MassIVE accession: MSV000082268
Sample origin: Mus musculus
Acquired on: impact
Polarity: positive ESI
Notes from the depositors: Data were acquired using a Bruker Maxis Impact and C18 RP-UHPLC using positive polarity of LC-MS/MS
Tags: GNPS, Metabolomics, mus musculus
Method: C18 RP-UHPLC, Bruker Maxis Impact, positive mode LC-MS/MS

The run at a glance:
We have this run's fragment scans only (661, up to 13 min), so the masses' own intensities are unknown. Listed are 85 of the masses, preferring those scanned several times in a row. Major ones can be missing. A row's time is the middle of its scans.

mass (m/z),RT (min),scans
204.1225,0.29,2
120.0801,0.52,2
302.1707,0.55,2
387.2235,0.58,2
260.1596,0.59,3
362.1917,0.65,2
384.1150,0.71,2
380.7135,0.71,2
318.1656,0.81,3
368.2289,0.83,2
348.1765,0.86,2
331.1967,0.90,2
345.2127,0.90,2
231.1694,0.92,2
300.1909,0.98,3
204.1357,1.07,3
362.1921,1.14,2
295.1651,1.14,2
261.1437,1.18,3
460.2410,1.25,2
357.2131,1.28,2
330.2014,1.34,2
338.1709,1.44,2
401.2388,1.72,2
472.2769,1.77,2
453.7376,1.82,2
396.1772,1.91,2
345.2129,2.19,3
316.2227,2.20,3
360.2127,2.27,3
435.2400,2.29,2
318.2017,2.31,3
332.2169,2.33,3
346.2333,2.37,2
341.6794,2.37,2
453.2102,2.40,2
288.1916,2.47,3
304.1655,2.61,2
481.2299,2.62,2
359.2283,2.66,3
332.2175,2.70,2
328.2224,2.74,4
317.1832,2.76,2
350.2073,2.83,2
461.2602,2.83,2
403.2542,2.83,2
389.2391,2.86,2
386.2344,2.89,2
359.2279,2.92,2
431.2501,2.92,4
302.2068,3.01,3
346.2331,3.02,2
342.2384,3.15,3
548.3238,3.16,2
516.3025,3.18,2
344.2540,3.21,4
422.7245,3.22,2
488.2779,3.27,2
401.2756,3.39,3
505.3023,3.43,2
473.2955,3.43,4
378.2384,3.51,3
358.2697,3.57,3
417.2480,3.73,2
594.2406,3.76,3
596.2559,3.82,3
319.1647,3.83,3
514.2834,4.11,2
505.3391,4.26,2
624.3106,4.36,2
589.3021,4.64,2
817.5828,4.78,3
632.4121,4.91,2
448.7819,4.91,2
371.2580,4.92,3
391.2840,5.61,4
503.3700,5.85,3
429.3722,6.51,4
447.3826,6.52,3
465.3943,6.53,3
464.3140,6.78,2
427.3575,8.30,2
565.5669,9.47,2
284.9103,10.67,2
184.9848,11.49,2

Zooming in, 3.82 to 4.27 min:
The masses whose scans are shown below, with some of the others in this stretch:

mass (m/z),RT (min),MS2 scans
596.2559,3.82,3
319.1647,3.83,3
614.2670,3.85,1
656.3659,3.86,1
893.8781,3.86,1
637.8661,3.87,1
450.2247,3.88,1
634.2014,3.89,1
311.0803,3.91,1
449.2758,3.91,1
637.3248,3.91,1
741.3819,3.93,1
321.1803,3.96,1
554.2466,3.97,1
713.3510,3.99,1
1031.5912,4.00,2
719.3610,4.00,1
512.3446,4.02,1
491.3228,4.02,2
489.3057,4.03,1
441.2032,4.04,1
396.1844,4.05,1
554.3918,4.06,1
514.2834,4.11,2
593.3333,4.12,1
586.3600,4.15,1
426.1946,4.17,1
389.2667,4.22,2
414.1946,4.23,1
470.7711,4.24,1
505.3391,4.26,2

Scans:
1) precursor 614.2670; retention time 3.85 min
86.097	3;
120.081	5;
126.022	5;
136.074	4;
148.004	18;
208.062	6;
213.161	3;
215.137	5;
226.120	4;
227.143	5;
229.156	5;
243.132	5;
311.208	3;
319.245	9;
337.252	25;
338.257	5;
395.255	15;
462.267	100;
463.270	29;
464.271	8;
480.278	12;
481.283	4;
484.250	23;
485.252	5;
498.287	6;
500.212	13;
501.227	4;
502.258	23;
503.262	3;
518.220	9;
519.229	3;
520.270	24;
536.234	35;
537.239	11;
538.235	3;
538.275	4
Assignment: Ion formula probably C26H48NO11S2+. This ion alone may not settle the call.
Peaks: m/z 520.270 C24H42NO11+ loss of C2H6S2 | m/z 518.220 C24H40NO7S2+ | m/z 337.252 C24H33O+ | m/z 208.062 C7H14NO4S+

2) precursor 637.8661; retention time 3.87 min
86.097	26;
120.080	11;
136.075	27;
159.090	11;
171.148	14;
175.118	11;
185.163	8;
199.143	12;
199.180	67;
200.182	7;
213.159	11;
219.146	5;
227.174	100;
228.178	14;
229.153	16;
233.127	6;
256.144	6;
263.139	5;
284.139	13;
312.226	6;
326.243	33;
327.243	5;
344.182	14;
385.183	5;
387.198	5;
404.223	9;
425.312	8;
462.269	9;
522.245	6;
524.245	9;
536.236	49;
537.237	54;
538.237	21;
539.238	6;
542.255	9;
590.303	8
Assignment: Fragments with one fitting formula: 159.090 C10H11N2+, 86.097 C5H12N+. Commonly read as 86.097 (leucine or isoleucine immonium), though other structures fit. No confident formula. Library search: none.

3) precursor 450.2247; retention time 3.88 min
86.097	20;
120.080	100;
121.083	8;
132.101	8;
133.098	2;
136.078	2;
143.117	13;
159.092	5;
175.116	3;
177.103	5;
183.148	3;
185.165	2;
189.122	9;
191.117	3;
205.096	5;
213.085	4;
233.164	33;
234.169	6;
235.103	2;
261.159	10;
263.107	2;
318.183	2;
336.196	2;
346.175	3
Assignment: Fragments with one fitting formula: 143.117 C7H15N2O+. No confident formula. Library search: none.

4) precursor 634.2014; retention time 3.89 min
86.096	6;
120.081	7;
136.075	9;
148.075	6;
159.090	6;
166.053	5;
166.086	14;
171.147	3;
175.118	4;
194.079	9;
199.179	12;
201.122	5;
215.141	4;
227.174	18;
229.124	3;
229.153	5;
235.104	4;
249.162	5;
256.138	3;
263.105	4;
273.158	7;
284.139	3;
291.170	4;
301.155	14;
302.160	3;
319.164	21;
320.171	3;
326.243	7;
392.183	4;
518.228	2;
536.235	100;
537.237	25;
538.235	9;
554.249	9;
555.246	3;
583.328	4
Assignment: Fragments with one fitting formula: 159.090 C10H11N2+, 136.075 C8H10NO+, 86.096 C5H12N+. No confident formula. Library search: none.

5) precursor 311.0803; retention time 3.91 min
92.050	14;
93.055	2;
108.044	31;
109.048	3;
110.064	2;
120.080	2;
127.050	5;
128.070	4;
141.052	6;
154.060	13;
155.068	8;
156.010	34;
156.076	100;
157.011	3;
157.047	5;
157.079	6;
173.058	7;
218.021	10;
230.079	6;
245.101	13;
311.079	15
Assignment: [M+H]+ of C12H14N4O4S, probably Sulfadimethoxine, COc1cc(NS(=O)(=O)c2ccc(N)cc2)nc(OC)n1.
Peaks: m/z 311.079 C12H15N4O4S+ precursor | m/z 218.021 C6H8N3O4S+ from *S(=O)(=O)Nc1cc(OC)nc(OC)n1 | m/z 156.076 C6H10N3O2+ from *Nc1cc(OC)nc(OC)n1 | m/z 156.010 C6H6NO2S+ from *S(=O)(=O)c1ccc(N)cc1 | m/z 154.060 C6H8N3O2+ from *Nc1cc(OC)nc(OC)n1 | m/z 127.050 C5H7N2O2+ | m/z 108.044 C6H6NO+ | m/z 92.050 C6H6N+ from *c1ccc(N)cc1
Possible structures for C12H14N4O4S [M+H]+ (probability): Sulfadimethoxine, COc1cc(NS(=O)(=O)c2ccc(N)cc2)nc(OC)n1 (0.78) | sulphamoprine, COc1cc(OC)nc(NS(=O)(=O)c2ccc(N)cc2)n1 (0.09) | Sulfadoxine, COc1ncnc(NS(=O)(=O)c2ccc(N)cc2)c1OC (0.05) | other (0.08)

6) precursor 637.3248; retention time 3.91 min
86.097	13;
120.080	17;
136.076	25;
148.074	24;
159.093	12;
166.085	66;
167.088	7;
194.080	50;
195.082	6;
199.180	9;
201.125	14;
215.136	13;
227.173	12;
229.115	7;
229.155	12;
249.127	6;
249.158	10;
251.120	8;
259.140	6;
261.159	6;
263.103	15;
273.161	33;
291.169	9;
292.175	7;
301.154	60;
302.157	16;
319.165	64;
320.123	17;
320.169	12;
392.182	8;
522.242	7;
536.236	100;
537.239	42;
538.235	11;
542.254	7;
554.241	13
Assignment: Possibly a dimer of the ion at 319.165. Fragments with one fitting formula: 136.076 C8H10NO+. Commonly read as 136.076 (tyrosine immonium), though other structures fit. No confident formula. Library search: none.

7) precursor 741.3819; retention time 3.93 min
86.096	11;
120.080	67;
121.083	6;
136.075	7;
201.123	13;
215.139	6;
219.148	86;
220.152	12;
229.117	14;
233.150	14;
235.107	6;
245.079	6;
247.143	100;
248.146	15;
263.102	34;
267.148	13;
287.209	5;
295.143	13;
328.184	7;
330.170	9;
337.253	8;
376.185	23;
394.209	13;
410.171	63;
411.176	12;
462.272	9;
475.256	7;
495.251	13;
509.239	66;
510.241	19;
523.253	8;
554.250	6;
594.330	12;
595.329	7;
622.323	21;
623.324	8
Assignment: Fragments with one fitting formula: 136.075 C8H10NO+, 86.096 C5H12N+. No confident formula. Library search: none.

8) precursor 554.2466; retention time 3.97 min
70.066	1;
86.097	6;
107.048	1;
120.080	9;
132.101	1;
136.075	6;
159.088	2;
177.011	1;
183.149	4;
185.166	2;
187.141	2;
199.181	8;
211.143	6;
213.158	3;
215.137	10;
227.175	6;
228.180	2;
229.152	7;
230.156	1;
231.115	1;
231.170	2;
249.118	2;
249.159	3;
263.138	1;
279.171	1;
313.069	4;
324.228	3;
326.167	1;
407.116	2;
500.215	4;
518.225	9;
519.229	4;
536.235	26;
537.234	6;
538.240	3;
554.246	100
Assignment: Losses from the precursor: H2O to 536.235. Fragments with one fitting formula: 132.101 C6H14NO2+. Tentative formulas, best first: C27H37N3NaO8+, score 0.48. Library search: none.

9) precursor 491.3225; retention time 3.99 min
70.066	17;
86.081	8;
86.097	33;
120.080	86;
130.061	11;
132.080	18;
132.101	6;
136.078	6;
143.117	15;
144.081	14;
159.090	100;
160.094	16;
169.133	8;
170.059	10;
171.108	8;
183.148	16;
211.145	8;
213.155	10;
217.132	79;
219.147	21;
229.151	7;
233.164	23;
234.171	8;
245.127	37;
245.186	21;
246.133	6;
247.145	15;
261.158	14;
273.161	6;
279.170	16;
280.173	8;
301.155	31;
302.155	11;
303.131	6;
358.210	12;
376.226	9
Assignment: Ion C26H43N4O5+, likely [M+H]+ of C26H42N4O5; structure open. This scan alone may not settle the call.
Peaks: m/z 376.226 C25H30NO2+ | m/z 358.210 C20H28N3O3+ | m/z 303.131 C16H19N2O4+ | m/z 261.158 C15H21N2O2+ | m/z 247.145 C19H19+ | m/z 245.186 C12H25N2O3+ | m/z 245.127 C14H17N2O2+ | m/z 233.164 C14H21N2O+ | m/z 219.147 C13H19N2O+ | m/z 217.132 C13H17N2O+ | m/z 183.148 C10H19N2O+ | m/z 170.059 C11H8NO+ | m/z 169.133 C9H17N2O+ | m/z 159.090 C10H11N2+ | m/z 144.081 C10H10N+ | m/z 143.117 C7H15N2O+ | m/z 132.101 C6H14NO2+ | m/z 132.080 C9H10N+ | m/z 130.061 C4H8N3O2+ | m/z 86.097 C5H12N+

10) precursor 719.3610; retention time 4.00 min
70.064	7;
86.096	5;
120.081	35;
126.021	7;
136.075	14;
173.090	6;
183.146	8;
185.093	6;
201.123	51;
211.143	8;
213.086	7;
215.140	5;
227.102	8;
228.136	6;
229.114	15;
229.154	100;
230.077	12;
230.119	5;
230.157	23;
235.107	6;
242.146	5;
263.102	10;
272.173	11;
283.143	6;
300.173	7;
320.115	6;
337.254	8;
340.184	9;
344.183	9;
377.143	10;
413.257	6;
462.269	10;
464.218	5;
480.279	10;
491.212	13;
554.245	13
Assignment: Ion formula probably C34H51N6O11+.
Peaks: m/z 491.212 C23H31N4O8+ | m/z 464.218 C31H30NO3+ | m/z 344.183 C20H26NO4+ | m/z 340.184 C16H26N3O5+ | m/z 337.254 C13H33N6O4+ | m/z 283.143 C17H19N2O2+ | m/z 235.107 C12H15N2O3+ | m/z 230.077 C10H14O6+• | m/z 229.154 C11H21N2O3+ | m/z 211.143 C11H19N2O2+ | m/z 201.123 C9H17N2O3+ | m/z 173.090 C7H13N2O3+ | m/z 136.075 C8H10NO+ | m/z 86.096 C5H12N+ | m/z 70.064 C4H8N+

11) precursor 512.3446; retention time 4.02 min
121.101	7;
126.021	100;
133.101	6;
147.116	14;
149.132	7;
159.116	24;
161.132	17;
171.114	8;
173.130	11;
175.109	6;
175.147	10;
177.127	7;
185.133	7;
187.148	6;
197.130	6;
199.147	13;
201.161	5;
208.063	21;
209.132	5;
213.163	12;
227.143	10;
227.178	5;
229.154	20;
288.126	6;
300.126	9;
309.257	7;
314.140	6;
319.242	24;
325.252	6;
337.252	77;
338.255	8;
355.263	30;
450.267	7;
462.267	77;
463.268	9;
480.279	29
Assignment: Fragments with one fitting formula: 161.132 C12H17+, 159.116 C12H15+, 149.132 C11H17+, 147.116 C11H15+, 133.101 C10H13+, 121.101 C9H13+. No confident formula. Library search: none.

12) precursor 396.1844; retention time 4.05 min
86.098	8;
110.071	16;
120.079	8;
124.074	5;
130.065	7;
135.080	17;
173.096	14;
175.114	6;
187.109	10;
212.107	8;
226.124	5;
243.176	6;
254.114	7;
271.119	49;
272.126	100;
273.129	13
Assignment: Fragments with one fitting formula: 135.080 C9H11O+, 130.065 C9H8N+, 110.071 C5H8N3+. Commonly read as 110.071 (histidine immonium), though other structures fit. No confident formula. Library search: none.

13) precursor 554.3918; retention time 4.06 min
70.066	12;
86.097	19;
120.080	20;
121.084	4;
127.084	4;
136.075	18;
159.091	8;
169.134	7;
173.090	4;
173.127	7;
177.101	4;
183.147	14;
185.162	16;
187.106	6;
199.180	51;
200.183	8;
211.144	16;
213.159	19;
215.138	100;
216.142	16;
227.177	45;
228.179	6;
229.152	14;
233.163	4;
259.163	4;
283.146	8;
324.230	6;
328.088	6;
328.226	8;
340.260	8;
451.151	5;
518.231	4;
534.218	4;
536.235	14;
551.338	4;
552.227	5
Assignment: Ion C28H52N5O6+, likely [M+H]+ of C28H51N5O6; structure open. Likely class: Polypeptides.
Peaks: m/z 283.146 C22H19+ | m/z 233.163 C14H21N2O+ | m/z 215.138 C10H19N2O3+ | m/z 213.159 C11H21N2O2+ | m/z 199.180 C11H23N2O+ | m/z 173.127 C8H17N2O2+ | m/z 159.091 C10H11N2+ | m/z 136.075 C8H10NO+ | m/z 86.097 C5H12N+ | m/z 70.066 C4H8N+

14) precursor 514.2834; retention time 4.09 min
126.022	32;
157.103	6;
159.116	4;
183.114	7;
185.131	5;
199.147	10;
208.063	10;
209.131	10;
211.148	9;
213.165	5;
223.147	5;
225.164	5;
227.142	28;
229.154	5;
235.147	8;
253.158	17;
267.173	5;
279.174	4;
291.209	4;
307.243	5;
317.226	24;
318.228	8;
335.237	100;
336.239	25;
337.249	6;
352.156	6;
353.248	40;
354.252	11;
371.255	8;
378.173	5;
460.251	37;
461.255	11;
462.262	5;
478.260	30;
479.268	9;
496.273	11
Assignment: [M+H]+ of C26H43NO7S, probably 7-oxo-taurodeoxycholate, CC(CCC(=O)NCCS(=O)(=O)O)C1CCC2C3C(=O)CC4CC(O)CCC4(C)C3CC(O)C12C.
Peaks: m/z 478.260 C26H40NO5S+ loss of 2 H2O | m/z 371.255 C24H35O3+ | m/z 353.248 C21H37O2S+ | m/z 352.156 C18H26NO4S+ | m/z 337.249 C24H33O+ | m/z 335.237 C21H35OS+ | m/z 317.226 C24H29+ | m/z 307.243 C20H35S+ | m/z 267.173 C19H23O+ | m/z 253.158 C18H21O+ | m/z 235.147 C18H19+ | m/z 227.142 C16H19O+ | m/z 225.164 C17H21+ | m/z 223.147 C17H19+ | m/z 211.148 C16H19+ | m/z 209.131 C16H17+ | m/z 208.063 C7H14NO4S+ from *C(C)CCC(=O)NCCS(=O)(=O)O | m/z 199.147 C15H19+ | m/z 185.131 C14H17+ | m/z 159.116 C12H15+ | m/z 126.022 C2H8NO3S+
Possible structures for C26H43NO7S [M+H]+ (probability): 7-oxo-taurodeoxycholate, CC(CCC(=O)NCCS(=O)(=O)O)C1CCC2C3C(=O)CC4CC(O)CCC4(C)C3CC(O)C12C (0.70) | other (0.30)

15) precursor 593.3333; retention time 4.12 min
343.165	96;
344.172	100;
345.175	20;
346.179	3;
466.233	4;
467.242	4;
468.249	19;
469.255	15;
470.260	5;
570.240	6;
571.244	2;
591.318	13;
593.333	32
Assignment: Ion C33H45N4O6+, likely [M+H]+ of C33H44N4O6; structure open.
Peaks: m/z 593.333 C33H45N4O6+ precursor | m/z 469.255 C28H37O6+ | m/z 468.249 C31H34NO3+ | m/z 467.242 C28H35O6+ | m/z 344.172 C19H24N2O4+• | m/z 343.165 C19H23N2O4+
Possible structures for C33H44N4O6 [M+H]+ (probability): CCC1=C(C)C(=O)NC1CC1=NC(=Cc2[nH]c(CC3NC(=O)C(CC)C3C)c(C)c2CCC(=O)O)C(CCC(=O)O)=C1C (in silico) (0.12) | CCC=C(C)C(Cc1[nH]c(C=C2N=C(CC3NC(=O)C(C)=C3CC)C(C)=C2CCC(=O)O)c(CCC(=O)O)c1C)NC=O (0.04) | other (0.84)

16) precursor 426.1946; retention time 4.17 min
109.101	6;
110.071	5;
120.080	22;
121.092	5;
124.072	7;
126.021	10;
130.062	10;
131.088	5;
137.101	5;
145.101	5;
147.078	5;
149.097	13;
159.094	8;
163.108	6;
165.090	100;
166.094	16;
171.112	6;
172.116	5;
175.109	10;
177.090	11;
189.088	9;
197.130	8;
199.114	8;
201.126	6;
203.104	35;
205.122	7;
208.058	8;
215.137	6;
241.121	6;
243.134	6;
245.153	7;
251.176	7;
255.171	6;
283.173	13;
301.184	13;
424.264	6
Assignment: Ion C21H32NO6S+, likely [M+H]+ of C21H31NO6S; structure open. This scan alone may not settle the call.
Peaks: m/z 301.184 C19H27NS+• | m/z 245.153 C16H21O2+ | m/z 241.121 C16H17O2+ | m/z 205.122 C13H17O2+ | m/z 201.126 C14H17O+ | m/z 199.114 C11H19OS+ | m/z 177.090 C11H13O2+ | m/z 165.090 C10H13O2+ | m/z 131.088 C7H15S+ | m/z 126.021 C2H8NO3S+ | m/z 109.101 C8H13+

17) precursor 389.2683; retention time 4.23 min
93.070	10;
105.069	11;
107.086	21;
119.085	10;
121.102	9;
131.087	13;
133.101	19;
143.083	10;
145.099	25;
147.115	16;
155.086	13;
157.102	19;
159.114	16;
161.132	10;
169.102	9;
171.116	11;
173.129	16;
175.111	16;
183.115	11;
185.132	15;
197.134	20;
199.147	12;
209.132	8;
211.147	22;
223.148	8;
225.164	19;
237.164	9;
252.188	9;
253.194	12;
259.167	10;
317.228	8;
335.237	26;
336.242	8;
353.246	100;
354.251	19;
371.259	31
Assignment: Composition C24H37O4+; not identified further. Likely class: Steroids and steroid derivatives. This scan alone may not settle the call.
Peaks: m/z 353.246 C24H33O2+ loss of 2 H2O | m/z 335.237 C24H31O+ loss of 3 H2O | m/z 259.167 C17H23O2+ | m/z 253.194 C19H25+ | m/z 211.147 C16H19+ | m/z 209.132 C16H17+ | m/z 199.147 C15H19+ | m/z 185.132 C14H17+ | m/z 175.111 C12H15O+ | m/z 171.116 C13H15+ | m/z 161.132 C12H17+ | m/z 147.115 C11H15+ | m/z 133.101 C10H13+ | m/z 119.085 C9H11+ | m/z 107.086 C8H11+ | m/z 105.069 C8H9+
Possible structures (probability): 3beta,7alpha,12alpha-Trihydroxychol-5-en-24-oic Acid, CC(CCC(=O)O)C1CCC2C3C(O)C=C4CC(O)CCC4(C)C3CC(O)C12C as [M+H-H2O]+ (0.07) | CC(CCC(=O)O)C1CCC2C3C(O)C(O)C4CC(O)CCC4(C)C3CC(O)C12C as [M+H-2H2O]+ (0.03) | other (0.90)

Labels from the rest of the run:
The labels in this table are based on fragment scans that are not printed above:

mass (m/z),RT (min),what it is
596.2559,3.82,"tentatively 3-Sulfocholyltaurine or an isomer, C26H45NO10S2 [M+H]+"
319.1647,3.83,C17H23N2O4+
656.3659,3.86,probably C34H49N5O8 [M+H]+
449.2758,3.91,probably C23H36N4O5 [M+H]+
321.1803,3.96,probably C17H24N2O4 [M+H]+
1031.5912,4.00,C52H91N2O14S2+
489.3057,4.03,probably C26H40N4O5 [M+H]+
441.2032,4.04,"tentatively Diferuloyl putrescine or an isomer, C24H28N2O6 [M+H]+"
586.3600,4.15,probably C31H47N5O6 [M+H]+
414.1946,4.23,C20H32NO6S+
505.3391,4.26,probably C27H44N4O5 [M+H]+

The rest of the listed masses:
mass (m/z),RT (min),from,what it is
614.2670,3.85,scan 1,tentatively C26H48NO11S2+
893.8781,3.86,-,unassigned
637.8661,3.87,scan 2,unassigned
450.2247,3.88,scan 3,unassigned
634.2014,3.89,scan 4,unassigned
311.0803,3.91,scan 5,"likely Sulfadimethoxine, C12H14N4O4S [M+H]+, often an added standard"
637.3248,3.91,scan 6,unassigned
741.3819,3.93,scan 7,unassigned
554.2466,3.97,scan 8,unassigned
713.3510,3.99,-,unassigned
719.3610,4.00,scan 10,tentatively C34H51N6O11+
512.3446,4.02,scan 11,unassigned
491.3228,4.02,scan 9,probably C26H42N4O5 [M+H]+
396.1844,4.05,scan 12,unassigned
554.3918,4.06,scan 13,probably C28H51N5O6 [M+H]+
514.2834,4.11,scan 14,"likely 7-oxo-taurodeoxycholate, C26H43NO7S [M+H]+"
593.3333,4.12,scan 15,probably C33H44N4O6 [M+H]+
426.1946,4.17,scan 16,probably C21H31NO6S [M+H]+
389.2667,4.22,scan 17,probably C24H37O4+
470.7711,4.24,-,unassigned